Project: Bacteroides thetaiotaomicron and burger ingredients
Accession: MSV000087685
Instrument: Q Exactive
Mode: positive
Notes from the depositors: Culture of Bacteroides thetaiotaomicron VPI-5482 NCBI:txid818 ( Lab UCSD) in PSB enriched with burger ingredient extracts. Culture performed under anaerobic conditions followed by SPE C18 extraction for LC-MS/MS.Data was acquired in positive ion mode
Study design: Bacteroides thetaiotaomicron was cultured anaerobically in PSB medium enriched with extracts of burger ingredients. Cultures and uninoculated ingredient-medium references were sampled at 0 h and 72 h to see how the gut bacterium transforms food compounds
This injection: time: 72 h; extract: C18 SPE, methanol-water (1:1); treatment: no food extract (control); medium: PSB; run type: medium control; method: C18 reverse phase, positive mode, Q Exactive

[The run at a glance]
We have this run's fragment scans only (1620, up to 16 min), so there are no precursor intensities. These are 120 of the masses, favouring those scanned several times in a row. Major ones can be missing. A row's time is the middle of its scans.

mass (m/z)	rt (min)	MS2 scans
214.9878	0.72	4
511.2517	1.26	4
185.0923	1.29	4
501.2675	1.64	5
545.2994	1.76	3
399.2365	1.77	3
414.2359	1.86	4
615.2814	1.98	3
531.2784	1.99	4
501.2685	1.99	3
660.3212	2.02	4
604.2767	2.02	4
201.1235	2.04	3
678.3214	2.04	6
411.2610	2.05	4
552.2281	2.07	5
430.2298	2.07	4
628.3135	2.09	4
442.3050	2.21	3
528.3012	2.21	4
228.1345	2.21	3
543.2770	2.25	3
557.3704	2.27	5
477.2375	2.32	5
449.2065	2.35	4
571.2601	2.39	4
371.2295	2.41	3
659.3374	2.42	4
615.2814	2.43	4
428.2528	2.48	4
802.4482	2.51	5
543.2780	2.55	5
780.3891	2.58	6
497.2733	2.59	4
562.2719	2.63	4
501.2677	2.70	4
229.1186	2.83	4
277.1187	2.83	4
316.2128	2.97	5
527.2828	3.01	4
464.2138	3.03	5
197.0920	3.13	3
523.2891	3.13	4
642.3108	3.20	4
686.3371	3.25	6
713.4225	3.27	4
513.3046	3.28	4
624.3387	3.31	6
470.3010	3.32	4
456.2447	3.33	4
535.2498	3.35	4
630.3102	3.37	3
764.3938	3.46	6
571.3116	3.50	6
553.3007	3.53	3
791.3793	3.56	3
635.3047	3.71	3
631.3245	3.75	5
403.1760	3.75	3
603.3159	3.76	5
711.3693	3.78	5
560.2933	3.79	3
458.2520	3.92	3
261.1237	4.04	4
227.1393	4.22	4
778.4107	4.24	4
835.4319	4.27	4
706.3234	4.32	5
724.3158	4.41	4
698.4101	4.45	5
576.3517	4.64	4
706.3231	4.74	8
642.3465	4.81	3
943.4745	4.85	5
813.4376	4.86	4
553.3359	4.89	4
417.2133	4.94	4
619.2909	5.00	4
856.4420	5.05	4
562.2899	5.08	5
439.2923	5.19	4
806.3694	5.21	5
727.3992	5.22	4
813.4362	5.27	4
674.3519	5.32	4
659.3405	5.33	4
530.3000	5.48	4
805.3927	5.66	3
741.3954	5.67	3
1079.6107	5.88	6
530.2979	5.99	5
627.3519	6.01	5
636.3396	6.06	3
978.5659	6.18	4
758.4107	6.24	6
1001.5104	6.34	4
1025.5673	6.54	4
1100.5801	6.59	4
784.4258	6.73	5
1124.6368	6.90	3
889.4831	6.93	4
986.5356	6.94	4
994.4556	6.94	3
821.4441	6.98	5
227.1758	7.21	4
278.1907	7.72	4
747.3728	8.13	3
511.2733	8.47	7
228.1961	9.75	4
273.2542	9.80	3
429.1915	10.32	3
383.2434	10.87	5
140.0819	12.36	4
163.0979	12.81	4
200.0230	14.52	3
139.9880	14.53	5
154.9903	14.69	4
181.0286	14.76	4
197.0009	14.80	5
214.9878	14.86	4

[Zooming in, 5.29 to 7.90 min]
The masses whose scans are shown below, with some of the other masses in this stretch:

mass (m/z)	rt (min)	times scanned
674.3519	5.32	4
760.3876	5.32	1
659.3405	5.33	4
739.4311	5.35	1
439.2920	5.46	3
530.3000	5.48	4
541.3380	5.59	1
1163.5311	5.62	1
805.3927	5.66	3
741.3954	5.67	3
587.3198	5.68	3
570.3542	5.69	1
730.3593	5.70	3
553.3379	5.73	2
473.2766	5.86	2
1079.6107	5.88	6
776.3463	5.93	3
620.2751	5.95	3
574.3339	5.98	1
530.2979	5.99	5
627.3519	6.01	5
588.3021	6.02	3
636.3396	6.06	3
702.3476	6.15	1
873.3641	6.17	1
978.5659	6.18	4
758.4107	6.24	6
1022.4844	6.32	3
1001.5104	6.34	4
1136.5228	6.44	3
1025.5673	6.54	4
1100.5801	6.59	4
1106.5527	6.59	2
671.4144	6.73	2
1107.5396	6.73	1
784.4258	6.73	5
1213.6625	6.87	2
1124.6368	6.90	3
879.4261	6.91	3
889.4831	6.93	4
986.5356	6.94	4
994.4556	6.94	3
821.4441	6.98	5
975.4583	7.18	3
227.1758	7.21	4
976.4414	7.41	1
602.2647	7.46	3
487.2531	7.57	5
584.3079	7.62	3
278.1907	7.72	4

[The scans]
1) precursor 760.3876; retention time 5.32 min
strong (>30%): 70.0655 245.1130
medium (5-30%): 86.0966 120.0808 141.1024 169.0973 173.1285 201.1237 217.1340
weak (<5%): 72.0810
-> Ion formula probably C36H54N7O11+. (p = 0.65).
Fragment ions:
  245.1130 C10H17N2O5+
  217.1340 C13H17N2O+
  201.1237 C9H17N2O3+
  173.1285 C8H17N2O2+
  169.0973 C8H13N2O2+
  141.1024 C7H13N2O+
  120.0808 C8H10N+
  86.0966 C5H12N+
  72.0810 C4H10N+
  70.0655 C4H8N+

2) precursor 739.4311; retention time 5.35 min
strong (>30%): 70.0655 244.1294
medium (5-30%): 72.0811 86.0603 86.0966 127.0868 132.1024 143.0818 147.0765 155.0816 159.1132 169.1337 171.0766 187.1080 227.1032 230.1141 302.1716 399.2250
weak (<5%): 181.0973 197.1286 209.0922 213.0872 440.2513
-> Small ions: 171.0766 C7H11N2O3+, 169.1337 C9H17N2O+, 159.1132 C7H15N2O2+, 155.0816 C7H11N2O2+, 147.0765 C5H11N2O3+, 143.0818 C6H11N2O2+, 132.1024 C6H14NO2+, 127.0868 C6H11N2O+, 86.0966 C5H12N+, 86.0603 C4H8NO+, 72.0811 C4H10N+, 70.0655 C4H8N+. Commonly read as 86.0966 (leucine or isoleucine immonium), 70.0655 (proline immonium), though other structures fit. No formula scored well. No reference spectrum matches.

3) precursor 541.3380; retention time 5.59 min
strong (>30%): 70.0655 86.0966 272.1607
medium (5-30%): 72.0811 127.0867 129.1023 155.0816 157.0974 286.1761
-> Small ions: 157.0974 C7H13N2O2+, 155.0816 C7H11N2O2+, 129.1023 C6H13N2O+, 127.0867 C6H11N2O+, 86.0966 C5H12N+, 72.0811 C4H10N+, 70.0655 C4H8N+. Commonly read as 86.0966 (leucine or isoleucine immonium), 70.0655 (proline immonium), though other structures fit. No formula scored well. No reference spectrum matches.

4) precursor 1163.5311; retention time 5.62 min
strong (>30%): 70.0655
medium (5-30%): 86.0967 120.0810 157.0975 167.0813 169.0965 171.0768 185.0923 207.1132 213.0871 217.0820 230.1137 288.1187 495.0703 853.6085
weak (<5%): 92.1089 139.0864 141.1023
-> Small ions: 171.0768 C7H11N2O3+, 157.0975 C7H13N2O2+, 120.0810 C8H10N+, 86.0967 C5H12N+, 70.0655 C4H8N+. Commonly read as 120.0810 (phenylalanine immonium), 70.0655 (proline immonium), though other structures fit. No formula scored well. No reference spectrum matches.

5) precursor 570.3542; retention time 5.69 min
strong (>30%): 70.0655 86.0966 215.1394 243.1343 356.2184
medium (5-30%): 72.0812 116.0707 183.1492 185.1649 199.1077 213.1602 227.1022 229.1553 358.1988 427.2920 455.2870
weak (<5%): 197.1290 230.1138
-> Small ions: 116.0707 C5H10NO2+, 86.0966 C5H12N+, 72.0812 C4H10N+, 70.0655 C4H8N+. Commonly read as 86.0966 (leucine or isoleucine immonium), 70.0655 (proline immonium), though other structures fit. Ranked ion formulas (unconfirmed): C32H48N3O6+, score 0.27. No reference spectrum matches.

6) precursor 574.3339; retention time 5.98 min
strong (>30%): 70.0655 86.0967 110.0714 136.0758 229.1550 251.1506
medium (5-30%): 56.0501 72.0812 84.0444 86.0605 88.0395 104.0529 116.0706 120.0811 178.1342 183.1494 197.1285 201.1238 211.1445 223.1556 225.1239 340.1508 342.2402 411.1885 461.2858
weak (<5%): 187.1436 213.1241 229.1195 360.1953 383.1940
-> Small ions: 136.0758 C8H10NO+, 120.0811 C8H10N+, 116.0706 C5H10NO2+, 110.0714 C5H8N3+, 88.0395 C3H6NO2+, 86.0967 C5H12N+, 86.0605 C4H8NO+, 84.0444 C4H6NO+, 72.0812 C4H10N+, 70.0655 C4H8N+, 56.0501 C3H6N+. Commonly read as 136.0758 (tyrosine immonium), 110.0714 (histidine immonium), 86.0967 (leucine or isoleucine immonium), though other structures fit. No formula scored well. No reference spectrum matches.

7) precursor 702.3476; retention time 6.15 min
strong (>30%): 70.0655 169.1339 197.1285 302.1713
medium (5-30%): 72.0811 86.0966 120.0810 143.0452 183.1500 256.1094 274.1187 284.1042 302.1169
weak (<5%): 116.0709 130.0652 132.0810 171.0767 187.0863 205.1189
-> Ion formula probably C33H48N7O10+. (p = 0.80).
Fragment ions:
  302.1713 C13H24N3O5+
  302.1169 C20H16NO2+
  284.1042 C15H14N3O3+
  274.1187 C14H16N3O3+
  197.1285 C10H17N2O2+
  187.0863 C11H11N2O+
  183.1500 C10H19N2O+
  171.0767 C7H11N2O3+
  169.1339 C9H17N2O+
  143.0452 C5H7N2O3+
  132.0810 C9H10N+
  130.0652 C9H8N+
  120.0810 C8H10N+
  116.0709 C5H10NO2+
  86.0966 C5H12N+
  72.0811 C4H10N+
  70.0655 C4H8N+

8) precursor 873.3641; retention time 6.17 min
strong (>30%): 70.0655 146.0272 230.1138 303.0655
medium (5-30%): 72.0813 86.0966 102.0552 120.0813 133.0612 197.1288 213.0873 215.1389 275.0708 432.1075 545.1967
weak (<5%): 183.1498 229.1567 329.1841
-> Small ions: 120.0813 C8H10N+, 102.0552 C4H8NO2+, 86.0966 C5H12N+, 72.0813 C4H10N+, 70.0655 C4H8N+. Commonly read as 86.0966 (leucine or isoleucine immonium), 70.0655 (proline immonium), though other structures fit. No formula scored well. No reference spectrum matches.

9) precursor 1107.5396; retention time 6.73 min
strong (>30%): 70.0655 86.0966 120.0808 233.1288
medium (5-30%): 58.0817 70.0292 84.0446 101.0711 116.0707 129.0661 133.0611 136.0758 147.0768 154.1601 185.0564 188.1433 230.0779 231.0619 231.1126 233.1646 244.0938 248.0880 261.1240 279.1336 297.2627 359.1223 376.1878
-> Small ions: 147.0768 C5H11N2O3+, 136.0758 C8H10NO+, 129.0661 C5H9N2O2+, 120.0808 C8H10N+, 116.0707 C5H10NO2+, 101.0711 C4H9N2O+, 86.0966 C5H12N+, 84.0446 C4H6NO+, 70.0655 C4H8N+, 70.0292 C3H4NO+. Commonly read as 136.0758 (tyrosine immonium), 120.0808 (phenylalanine immonium), 86.0966 (leucine or isoleucine immonium), though other structures fit. No formula scored well. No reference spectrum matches.

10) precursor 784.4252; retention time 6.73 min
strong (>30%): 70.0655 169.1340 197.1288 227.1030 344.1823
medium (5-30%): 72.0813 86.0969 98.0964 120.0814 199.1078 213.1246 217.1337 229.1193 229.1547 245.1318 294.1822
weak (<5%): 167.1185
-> Ion formula probably C39H58N7O10+. (p = 0.81).
Fragment ions:
  294.1822 C15H24N3O3+
  245.1318 C19H17+
  229.1547 C11H21N2O3+
  227.1030 C10H15N2O4+
  217.1337 C13H17N2O+
  213.1246 C10H17N2O3+
  199.1078 C9H15N2O3+
  197.1288 C10H17N2O2+
  169.1340 C9H17N2O+
  167.1185 C9H15N2O+
  120.0814 C8H10N+
  98.0964 C6H12N+
  86.0969 C5H12N+
  72.0813 C4H10N+
  70.0655 C4H8N+

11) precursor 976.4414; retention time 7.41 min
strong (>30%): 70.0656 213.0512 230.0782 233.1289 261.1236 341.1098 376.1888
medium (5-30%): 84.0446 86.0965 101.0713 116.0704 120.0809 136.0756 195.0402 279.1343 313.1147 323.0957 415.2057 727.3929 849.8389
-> Ion formula probably C47H62N9O14+. (p = 0.72).
Fragment ions:
  323.0957 C8H15N6O8+
  261.1236 C14H17N2O3+
  233.1289 C13H17N2O2+
  195.0402 C8H7N2O4+
  136.0756 C8H10NO+
  120.0809 C8H10N+
  116.0704 C5H10NO2+
  101.0713 C4H9N2O+
  86.0965 C5H12N+
  84.0446 C4H6NO+
  70.0656 C4H8N+

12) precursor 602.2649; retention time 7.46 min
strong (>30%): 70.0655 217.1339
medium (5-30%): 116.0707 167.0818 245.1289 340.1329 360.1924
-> Ion C29H40N5O7S+, likely [M+H]+ of C29H39N5O7S; structure open. (p = 0.99).
Fragment ions:
  340.1329 C15H22N3O4S+
  245.1289 C14H17N2O2+
  217.1339 C13H17N2O+
  167.0818 C8H11N2O2+
  116.0707 C5H10NO2+
  70.0655 C4H8N+
Chance of each structure for C29H39N5O7S [M+H]+:
  0.21 CSCCC(NC(=O)C1CCC(=O)N1)C(=O)N1CCCC1C(=O)NC(Cc1ccccc1)C(=O)N1CCCC1C(=O)O (in silico)
  0.79 other

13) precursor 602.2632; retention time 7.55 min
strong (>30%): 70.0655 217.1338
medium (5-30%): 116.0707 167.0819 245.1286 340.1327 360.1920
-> Ion C29H40N5O7S+, likely [M+H]+ of C29H39N5O7S; structure open. (p = 0.99). Class: Polypeptides.
Fragment ions:
  340.1327 C15H22N3O4S+
  245.1286 C14H17N2O2+
  217.1338 C13H17N2O+
  167.0819 C8H11N2O2+
  116.0707 C5H10NO2+
  70.0655 C4H8N+
Chance of each structure for C29H39N5O7S [M+H]+:
  0.21 CSCCC(NC(=O)C1CCC(=O)N1)C(=O)N1CCCC1C(=O)NC(Cc1ccccc1)C(=O)N1CCCC1C(=O)O (in silico)
  0.79 other

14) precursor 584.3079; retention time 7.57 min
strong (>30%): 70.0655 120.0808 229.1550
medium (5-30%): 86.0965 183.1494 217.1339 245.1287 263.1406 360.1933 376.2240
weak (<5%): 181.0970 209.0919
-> Ion C30H42N5O7+, likely [M+H]+ of C30H41N5O7; structure open. (p = 0.98). Class: Polypeptides.
Fragment ions:
  376.2240 C20H30N3O4+
  360.1933 C19H26N3O4+
  245.1287 C14H17N2O2+
  229.1550 C11H21N2O3+
  217.1339 C13H17N2O+
  209.0919 C10H13N2O3+
  183.1494 C10H19N2O+
  181.0970 C9H13N2O2+
  120.0808 C8H10N+
  86.0965 C5H12N+
  70.0655 C4H8N+
Chance of each structure for C30H41N5O7 [M+H]+:
  0.11 CCC(C)C(NC(=O)C1CCCN1C(=O)C(Cc1ccccc1)NC(=O)C1CCCN1C(=O)C1CCC(=O)N1)C(=O)O (in silico)
  0.03 CC(C)CC(NC(=O)C1CCCN1C(=O)C(Cc1ccccc1)NC(=O)C1CCCN1C(=O)C1CCC(=O)N1)C(=O)O (in silico)
  0.86 other

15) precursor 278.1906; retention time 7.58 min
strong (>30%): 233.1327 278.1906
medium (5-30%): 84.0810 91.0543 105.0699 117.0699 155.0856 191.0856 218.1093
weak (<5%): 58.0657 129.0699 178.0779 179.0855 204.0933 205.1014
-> C20H23N, seen as [M+H]+. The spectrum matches Amitriptyline, CN(C)CCC=C1c2ccccc2CCc2ccccc21 (MSI level 2).
Fragment ions:
  278.1906 precursor
  233.1327 C18H17+ (loss of C2H7N)
  218.1093 C17H14+•
  205.1014 C16H13+ (*C=C1c2ccccc2CCc2ccccc21)
  191.0856 C15H11+ (loss of C5H13N)
  179.0855 C14H11+ (loss of C6H13N)
  155.0856 C12H11+
  129.0699 C10H9+
  117.0699 C9H9+
  105.0699 C8H9+
  91.0543 C7H7+ benzyl/tropylium
  84.0810 C5H10N+
  58.0657 C3H8N+ dimethyliminium

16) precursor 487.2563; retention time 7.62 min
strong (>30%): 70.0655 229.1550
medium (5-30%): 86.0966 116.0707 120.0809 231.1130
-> The ion is C25H35N4O6+. (p = 0.99).
Fragment ions:
  231.1130 C13H15N2O2+
  229.1550 C11H21N2O3+
  120.0809 C8H10N+
  116.0707 C5H10NO2+
  86.0966 C5H12N+
  70.0655 C4H8N+

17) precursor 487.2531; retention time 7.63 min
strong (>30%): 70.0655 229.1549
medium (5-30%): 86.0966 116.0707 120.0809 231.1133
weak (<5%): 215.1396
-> The ion is C25H35N4O6+. (p = 0.99).
Fragment ions:
  231.1133 C13H15N2O2+
  229.1549 C11H21N2O3+
  215.1396 C10H19N2O3+
  120.0809 C8H10N+
  116.0707 C5H10NO2+
  86.0966 C5H12N+
  70.0655 C4H8N+

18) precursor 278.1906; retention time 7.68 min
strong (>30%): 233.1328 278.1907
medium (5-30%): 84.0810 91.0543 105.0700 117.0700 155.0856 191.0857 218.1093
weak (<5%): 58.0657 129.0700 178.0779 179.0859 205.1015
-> C20H23N, seen as [M+H]+. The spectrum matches Amitriptyline, CN(C)CCC=C1c2ccccc2CCc2ccccc21 (MSI level 2).
Fragment ions:
  278.1907 precursor
  233.1328 C18H17+ (loss of C2H7N)
  218.1093 C17H14+•
  205.1015 C16H13+ (*C=C1c2ccccc2CCc2ccccc21)
  191.0857 C15H11+ (loss of C5H13N)
  179.0859 C14H11+ (loss of C6H13N)
  155.0856 C12H11+
  129.0700 C10H9+
  117.0700 C9H9+
  105.0700 C8H9+
  91.0543 C7H7+ benzyl/tropylium
  84.0810 C5H10N+
  58.0657 C3H8N+ dimethyliminium

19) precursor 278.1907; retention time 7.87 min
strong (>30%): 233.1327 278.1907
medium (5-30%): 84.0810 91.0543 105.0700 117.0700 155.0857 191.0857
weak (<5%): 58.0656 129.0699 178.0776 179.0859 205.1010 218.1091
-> Amitriptyline, C20H23N, [M+H]+, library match (level 2). SMILES C1(=CCCN(C)C)c2ccccc2CCc2ccccc21.
Fragment ions:
  278.1907 precursor
  233.1327 C18H17+ (loss of C2H7N)
  218.1091 C17H14+•
  205.1010 C16H13+ (*C=C1c2ccccc2CCc2ccccc21)
  191.0857 C15H11+ (loss of C5H13N)
  179.0859 C14H11+ (loss of C6H13N)
  155.0857 C12H11+
  129.0699 C10H9+
  117.0700 C9H9+
  105.0700 C8H9+
  91.0543 C7H7+ benzyl/tropylium
  84.0810 C5H10N+
  58.0656 C3H8N+ dimethyliminium

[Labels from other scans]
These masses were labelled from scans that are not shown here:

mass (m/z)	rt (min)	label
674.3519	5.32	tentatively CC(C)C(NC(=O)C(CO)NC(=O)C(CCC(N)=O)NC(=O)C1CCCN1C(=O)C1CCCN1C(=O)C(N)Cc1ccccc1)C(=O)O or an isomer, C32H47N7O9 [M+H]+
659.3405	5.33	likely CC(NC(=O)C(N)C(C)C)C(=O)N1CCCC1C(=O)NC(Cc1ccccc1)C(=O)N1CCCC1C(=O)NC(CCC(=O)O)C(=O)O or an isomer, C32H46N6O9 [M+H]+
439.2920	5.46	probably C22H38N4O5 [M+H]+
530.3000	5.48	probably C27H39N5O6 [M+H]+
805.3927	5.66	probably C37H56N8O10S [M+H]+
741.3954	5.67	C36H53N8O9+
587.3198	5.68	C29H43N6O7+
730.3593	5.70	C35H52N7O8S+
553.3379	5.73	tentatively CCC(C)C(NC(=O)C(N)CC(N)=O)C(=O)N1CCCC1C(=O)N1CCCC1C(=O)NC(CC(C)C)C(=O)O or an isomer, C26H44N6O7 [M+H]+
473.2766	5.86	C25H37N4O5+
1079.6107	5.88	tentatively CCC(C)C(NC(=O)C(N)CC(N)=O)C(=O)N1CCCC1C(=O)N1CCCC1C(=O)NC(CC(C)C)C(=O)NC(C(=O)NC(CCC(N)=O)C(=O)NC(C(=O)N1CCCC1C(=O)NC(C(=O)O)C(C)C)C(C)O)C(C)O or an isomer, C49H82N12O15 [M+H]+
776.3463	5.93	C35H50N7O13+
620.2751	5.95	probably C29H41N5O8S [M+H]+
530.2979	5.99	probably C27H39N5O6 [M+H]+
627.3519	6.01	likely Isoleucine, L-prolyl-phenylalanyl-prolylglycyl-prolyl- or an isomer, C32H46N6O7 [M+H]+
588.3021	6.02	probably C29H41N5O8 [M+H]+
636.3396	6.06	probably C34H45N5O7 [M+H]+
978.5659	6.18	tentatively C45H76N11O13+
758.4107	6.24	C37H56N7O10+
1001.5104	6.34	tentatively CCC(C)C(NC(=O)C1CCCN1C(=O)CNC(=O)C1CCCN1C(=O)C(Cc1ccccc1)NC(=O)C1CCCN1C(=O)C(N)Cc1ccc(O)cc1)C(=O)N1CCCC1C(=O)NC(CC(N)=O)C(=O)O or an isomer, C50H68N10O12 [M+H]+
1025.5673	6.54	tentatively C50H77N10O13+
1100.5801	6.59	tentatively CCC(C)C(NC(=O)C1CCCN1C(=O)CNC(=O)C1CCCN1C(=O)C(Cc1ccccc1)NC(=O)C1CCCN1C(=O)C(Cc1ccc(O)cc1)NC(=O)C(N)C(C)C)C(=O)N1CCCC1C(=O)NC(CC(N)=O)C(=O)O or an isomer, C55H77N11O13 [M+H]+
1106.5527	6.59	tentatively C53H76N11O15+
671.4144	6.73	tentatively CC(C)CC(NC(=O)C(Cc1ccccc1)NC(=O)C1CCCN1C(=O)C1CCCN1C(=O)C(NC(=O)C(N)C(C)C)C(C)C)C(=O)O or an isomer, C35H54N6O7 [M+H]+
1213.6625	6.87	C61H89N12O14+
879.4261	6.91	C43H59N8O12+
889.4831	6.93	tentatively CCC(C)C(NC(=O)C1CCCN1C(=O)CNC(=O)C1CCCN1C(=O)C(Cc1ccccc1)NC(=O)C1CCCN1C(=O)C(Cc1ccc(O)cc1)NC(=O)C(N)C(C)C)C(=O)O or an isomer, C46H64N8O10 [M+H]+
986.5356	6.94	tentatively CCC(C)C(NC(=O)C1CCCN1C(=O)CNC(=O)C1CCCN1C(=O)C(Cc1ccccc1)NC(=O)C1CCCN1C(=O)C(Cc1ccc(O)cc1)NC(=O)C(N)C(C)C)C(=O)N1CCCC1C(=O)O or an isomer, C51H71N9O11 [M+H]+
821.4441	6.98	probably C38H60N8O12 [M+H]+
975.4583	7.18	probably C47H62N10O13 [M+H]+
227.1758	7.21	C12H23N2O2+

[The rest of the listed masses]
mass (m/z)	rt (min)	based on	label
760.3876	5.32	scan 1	tentatively C36H54N7O11+
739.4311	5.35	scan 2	unknown
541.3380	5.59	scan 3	unknown
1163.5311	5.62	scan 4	unknown
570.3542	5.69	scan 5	unknown
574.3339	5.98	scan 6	unknown
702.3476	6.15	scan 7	tentatively C33H48N7O10+
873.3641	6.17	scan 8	unknown
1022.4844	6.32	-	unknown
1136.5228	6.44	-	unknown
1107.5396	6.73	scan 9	unknown
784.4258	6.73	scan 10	tentatively C39H58N7O10+
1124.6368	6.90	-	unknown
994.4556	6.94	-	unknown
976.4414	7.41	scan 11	tentatively C47H62N9O14+
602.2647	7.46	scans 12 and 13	probably C29H39N5O7S [M+H]+
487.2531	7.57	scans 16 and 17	C25H35N4O6+
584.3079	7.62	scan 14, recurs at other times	probably C30H41N5O7 [M+H]+ (perhaps background, or a peak's tail)
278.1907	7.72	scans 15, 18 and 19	putatively Amitriptyline, C20H23N [M+H]+